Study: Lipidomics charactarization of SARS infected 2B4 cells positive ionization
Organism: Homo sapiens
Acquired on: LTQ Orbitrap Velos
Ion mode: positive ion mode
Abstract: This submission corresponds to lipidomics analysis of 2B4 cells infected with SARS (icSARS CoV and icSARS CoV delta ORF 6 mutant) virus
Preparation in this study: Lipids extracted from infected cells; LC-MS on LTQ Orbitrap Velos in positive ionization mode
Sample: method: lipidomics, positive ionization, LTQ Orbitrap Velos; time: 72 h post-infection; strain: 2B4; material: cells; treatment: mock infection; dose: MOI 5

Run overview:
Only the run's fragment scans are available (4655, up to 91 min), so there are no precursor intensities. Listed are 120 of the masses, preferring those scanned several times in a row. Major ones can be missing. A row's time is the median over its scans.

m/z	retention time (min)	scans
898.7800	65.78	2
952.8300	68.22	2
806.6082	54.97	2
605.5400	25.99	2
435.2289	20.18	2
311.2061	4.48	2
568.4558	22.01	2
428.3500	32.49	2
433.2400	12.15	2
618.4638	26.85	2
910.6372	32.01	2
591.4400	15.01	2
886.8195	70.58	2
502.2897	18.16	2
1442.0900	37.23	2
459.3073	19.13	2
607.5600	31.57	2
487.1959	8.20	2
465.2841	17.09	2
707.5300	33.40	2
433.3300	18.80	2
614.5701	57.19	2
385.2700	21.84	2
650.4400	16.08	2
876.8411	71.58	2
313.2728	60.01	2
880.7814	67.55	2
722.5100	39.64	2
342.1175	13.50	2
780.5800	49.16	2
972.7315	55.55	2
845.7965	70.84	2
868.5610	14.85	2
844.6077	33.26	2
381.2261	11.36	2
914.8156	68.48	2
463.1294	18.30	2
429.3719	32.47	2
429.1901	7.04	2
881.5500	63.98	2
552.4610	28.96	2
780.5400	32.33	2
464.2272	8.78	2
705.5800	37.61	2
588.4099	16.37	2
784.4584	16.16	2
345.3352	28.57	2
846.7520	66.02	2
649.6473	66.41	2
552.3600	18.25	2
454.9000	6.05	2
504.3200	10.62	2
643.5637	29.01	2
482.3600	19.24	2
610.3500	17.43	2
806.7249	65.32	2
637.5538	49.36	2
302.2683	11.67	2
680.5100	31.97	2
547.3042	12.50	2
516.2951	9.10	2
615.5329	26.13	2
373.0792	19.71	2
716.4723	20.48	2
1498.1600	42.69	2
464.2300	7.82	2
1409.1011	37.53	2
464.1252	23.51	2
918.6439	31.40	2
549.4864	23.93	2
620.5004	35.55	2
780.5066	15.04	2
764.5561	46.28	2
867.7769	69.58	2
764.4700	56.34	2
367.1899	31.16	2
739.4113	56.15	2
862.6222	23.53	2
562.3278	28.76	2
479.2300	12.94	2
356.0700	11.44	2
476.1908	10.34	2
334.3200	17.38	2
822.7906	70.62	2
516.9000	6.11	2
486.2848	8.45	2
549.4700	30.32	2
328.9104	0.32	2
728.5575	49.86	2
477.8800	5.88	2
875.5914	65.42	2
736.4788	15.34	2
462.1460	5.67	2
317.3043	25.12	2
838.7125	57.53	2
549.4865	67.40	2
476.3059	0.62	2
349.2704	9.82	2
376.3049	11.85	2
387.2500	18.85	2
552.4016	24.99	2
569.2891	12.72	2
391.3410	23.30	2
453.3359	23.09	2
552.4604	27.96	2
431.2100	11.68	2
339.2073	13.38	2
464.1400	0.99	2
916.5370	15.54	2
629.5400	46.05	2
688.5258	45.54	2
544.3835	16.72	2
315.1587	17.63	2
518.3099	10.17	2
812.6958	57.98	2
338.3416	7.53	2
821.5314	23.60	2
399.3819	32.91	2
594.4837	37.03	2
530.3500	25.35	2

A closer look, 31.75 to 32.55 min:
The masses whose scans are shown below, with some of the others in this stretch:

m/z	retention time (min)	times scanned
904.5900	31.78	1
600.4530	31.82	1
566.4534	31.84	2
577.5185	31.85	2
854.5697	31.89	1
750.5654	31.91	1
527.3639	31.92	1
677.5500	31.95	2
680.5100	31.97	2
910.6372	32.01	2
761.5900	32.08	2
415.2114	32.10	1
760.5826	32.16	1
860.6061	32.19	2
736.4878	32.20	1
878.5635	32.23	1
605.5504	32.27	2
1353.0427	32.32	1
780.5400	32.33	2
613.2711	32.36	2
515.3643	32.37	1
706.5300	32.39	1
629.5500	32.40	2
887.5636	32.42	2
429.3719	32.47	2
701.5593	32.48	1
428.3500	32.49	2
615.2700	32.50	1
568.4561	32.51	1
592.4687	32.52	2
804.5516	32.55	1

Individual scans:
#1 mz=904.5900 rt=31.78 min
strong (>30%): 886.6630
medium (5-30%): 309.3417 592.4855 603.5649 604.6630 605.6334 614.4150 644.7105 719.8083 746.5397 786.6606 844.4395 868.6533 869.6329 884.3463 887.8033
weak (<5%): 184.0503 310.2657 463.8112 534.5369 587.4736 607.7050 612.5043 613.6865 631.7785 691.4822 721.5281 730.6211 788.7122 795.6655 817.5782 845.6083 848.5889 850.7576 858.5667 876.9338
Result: Ion formula probably C47H87NO13P+. Some main peaks are unassigned, so the spectrum may be mixed.

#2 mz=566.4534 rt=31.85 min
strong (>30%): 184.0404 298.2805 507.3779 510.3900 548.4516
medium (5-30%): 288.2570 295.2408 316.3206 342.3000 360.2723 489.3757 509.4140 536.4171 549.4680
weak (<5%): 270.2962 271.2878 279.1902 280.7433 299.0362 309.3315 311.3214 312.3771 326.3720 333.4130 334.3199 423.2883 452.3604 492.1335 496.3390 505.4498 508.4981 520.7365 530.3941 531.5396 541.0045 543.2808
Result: The ion is C30H65NO6P+. This scan alone may not settle the call.

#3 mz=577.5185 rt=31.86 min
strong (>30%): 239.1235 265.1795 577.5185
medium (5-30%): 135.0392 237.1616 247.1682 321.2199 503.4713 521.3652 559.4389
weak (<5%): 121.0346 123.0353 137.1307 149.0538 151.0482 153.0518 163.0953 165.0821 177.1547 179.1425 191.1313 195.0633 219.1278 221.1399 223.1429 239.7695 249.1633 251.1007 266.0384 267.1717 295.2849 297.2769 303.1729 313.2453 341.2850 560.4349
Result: The ion is C37H69O4+. This scan alone may not settle the call.

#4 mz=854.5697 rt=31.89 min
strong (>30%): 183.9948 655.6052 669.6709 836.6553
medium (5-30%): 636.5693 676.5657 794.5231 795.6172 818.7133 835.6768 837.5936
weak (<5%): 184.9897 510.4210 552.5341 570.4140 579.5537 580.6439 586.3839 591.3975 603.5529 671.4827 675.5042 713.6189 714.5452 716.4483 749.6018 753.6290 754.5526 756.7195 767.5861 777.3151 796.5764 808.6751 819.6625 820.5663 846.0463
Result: A weak lead: PC 42:10, C50H80NO8P, [M+H]+. This scan alone may not settle the call. (p = 0.66).
Fragment ions: 591.3975 = C38H56O3P+; 636.5693 = C43H74NO2+

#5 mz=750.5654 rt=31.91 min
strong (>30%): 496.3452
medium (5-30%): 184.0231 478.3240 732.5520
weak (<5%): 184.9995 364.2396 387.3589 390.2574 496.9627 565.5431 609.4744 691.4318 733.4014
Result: Ion formula probably C40H81NO9P+. This scan alone may not settle the call.

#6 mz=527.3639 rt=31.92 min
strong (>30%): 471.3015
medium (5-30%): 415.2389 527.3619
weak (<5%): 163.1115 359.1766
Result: Likely formula C33H51O3P ([M+H]+, ion C33H52O3P+). (p = 0.82).
Fragment ions: 415.2389 = C25H36O3P+; 471.3015 = C29H44O3P+; 527.3619 = C33H52O3P+ (precursor)
Chance of each structure for C33H51O3P [M+H]+: CC(C)(C)OP1Oc2c(cc(C(C)(C)C)cc2C(C)(C)C)Cc2cc(C(C)(C)C)cc(C(C)(C)C)c2O1, p=0.12; CCCCOP1Oc2c(cc(C(C)(C)C)cc2C(C)(C)C)Cc2cc(C(C)(C)C)cc(C(C)(C)C)c2O1 (in silico), p=0.10; CC(C)COP1Oc2c(cc(C(C)(C)C)cc2C(C)(C)C)Cc2cc(C(C)(C)C)cc(C(C)(C)C)c2O1, p=0.07; CCC(C)OP1Oc2c(cc(C(C)(C)C)cc2C(C)(C)C)Cc2cc(C(C)(C)C)cc(C(C)(C)C)c2O1, p=0.04; other, p=0.67

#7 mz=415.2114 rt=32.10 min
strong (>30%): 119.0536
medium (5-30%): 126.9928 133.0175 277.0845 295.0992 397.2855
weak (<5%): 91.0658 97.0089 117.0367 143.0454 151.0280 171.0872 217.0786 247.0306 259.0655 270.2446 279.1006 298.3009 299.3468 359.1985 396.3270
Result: Ion formula probably C24H31O6+. This scan alone may not settle the call.

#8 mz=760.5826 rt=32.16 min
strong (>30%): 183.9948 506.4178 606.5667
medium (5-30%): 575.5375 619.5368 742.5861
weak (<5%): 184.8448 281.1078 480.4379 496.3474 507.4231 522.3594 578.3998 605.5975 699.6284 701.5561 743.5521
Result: Likely formula C42H82NO8P ([M+H]+, ion C42H83NO8P+). (p = 0.72).
Fragment ions: 575.5375 = C38H71O3+

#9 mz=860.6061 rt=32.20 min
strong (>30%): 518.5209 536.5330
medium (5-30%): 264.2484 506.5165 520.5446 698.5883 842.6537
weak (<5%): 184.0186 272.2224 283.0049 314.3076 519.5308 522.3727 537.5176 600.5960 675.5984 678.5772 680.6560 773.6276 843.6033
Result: The ion is C46H86NO13+. This scan alone may not settle the call.

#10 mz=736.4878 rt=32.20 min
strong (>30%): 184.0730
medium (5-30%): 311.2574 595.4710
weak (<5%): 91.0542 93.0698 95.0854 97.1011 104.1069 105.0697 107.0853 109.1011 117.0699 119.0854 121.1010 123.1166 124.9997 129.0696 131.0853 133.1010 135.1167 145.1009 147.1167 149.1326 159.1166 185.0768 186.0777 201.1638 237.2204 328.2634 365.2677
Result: The ion is C41H71NO8P+. (p = 1.00).
Fragment ions: 121.1010 = C9H13+; 184.0730 = C5H15NO4P+; 311.2574 = C19H35O3+; 595.4710 = C39H63O4+

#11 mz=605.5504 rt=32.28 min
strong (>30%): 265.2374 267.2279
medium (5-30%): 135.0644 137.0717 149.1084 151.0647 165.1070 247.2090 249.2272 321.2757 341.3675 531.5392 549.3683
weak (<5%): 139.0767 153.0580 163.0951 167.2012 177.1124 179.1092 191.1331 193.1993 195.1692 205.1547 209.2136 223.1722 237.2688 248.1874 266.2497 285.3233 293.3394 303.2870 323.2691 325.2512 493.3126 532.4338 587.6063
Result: Ion formula probably C39H73O4+. This scan alone may not settle the call.

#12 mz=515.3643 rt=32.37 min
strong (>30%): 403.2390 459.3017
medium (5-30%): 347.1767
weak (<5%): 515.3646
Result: Tentatively Irgafos 38, CCOP(Oc1c(C)cc(C(C)(C)C)cc1C(C)(C)C)Oc1c(C)cc(C(C)(C)C)cc1C(C)(C)C or a related isomer (C32H51O3P, [M+H]+). (p = 0.52).
Fragment ions: 347.1767 = C20H28O3P+; 403.2390 = C24H36O3P+; 459.3017 = C28H44O3P+; 515.3646 = C32H52O3P+ (precursor)
Chance of each structure for C32H51O3P [M+H]+: Irgafos 38, CCOP(Oc1c(C)cc(C(C)(C)C)cc1C(C)(C)C)Oc1c(C)cc(C(C)(C)C)cc1C(C)(C)C, p=0.21; CCCCOP(Oc1ccc(C(C)(C)C)cc1C(C)(C)C)Oc1ccc(C(C)(C)C)cc1C(C)(C)C (in silico), p=0.07; tert-butyl bis(2,4-ditert-butylphenyl) phosphite, CC(C)(C)OP(Oc1ccc(C(C)(C)C)cc1C(C)(C)C)Oc1ccc(C(C)(C)C)cc1C(C)(C)C, p=0.07; other, p=0.65

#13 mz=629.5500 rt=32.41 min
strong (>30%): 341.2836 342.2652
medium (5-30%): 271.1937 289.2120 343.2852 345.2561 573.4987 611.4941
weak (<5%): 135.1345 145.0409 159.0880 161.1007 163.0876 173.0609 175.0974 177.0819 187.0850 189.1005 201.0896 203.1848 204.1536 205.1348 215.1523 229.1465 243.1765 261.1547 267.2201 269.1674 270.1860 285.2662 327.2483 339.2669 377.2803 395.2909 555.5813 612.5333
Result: Ion formula probably C41H73O4+. (p = 0.57).
Fragment ions: 341.2836 = C24H37O+; 345.2561 = C26H33+

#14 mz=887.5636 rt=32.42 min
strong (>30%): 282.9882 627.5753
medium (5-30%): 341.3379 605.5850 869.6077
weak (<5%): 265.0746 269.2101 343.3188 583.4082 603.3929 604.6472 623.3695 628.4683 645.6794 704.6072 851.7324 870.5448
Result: The ion is C45H85NaO13P+. This scan alone may not settle the call.

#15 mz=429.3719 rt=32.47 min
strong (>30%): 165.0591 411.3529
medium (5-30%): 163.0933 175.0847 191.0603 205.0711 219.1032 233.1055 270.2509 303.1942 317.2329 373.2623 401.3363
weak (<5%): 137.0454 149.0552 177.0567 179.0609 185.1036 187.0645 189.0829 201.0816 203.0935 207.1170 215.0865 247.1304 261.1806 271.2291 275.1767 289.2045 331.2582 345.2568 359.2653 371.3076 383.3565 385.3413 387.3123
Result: Ion formula probably C29H49O2+. This scan alone may not settle the call. Some main peaks are unassigned, so the spectrum may be mixed.

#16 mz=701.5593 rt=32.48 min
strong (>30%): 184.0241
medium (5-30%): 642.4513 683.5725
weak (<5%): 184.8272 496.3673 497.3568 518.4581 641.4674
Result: Ion formula probably C39H78N2O6P+. This scan alone may not settle the call.

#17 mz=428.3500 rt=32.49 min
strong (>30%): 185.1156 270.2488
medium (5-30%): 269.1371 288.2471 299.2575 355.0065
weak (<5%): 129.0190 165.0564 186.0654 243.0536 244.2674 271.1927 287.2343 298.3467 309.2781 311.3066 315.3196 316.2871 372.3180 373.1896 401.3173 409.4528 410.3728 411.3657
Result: Ion formula probably C28H46NO2+. This scan alone may not settle the call. Some main peaks are unassigned, so the spectrum may be mixed.

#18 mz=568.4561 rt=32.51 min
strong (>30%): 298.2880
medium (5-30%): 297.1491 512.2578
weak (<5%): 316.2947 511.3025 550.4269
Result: Tentative formulas, best first: C33H62NO6+ 0.32.

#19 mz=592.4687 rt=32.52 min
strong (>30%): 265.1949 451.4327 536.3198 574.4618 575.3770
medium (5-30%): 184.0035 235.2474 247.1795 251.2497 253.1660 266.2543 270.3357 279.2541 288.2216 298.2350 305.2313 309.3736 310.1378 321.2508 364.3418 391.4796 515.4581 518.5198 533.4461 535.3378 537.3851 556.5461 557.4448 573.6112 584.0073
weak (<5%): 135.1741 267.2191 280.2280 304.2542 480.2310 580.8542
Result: The ion is C32H67NO6P+. This scan alone may not settle the call.

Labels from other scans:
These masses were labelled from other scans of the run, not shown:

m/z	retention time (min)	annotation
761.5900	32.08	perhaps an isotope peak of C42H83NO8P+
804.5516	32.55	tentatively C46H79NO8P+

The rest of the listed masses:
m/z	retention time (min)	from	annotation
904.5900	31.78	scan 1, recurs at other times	tentatively C47H87NO13P+ (the spectrum may be mixed) (perhaps background, or a peak's tail)
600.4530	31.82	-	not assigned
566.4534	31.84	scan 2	probably C30H65NO6P+
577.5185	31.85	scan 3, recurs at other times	probably C37H69O4+ (perhaps background, or a peak's tail)
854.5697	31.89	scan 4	tentatively PC 42:10, C50H80NO8P [M+H]+
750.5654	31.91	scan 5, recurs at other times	tentatively C40H81NO9P+ (perhaps background, or a peak's tail)
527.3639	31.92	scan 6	probably C33H51O3P [M+H]+
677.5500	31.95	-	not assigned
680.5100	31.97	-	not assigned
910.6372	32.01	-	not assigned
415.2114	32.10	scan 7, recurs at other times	tentatively C24H31O6+ (perhaps background, or a peak's tail)
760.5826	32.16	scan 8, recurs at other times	probably C42H82NO8P [M+H]+ (perhaps background, or a peak's tail)
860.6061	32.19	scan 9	probably C46H86NO13+
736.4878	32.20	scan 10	C41H71NO8P+
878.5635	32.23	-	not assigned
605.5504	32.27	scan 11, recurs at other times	tentatively C39H73O4+ (perhaps background, or a peak's tail)
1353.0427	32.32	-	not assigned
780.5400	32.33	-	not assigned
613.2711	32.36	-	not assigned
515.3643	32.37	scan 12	tentatively Irgafos 38 or an isomer, C32H51O3P [M+H]+, usually a lab contaminant
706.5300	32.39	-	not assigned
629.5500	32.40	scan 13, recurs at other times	tentatively C41H73O4+ (perhaps background, or a peak's tail)
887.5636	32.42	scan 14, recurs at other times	probably C45H85NaO13P+ (perhaps background, or a peak's tail)
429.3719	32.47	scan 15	tentatively C29H49O2+ (the spectrum may be mixed)
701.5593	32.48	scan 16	tentatively C39H78N2O6P+
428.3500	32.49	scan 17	tentatively C28H46NO2+ (the spectrum may be mixed)
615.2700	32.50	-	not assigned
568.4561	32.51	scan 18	not assigned
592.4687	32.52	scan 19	probably C32H67NO6P+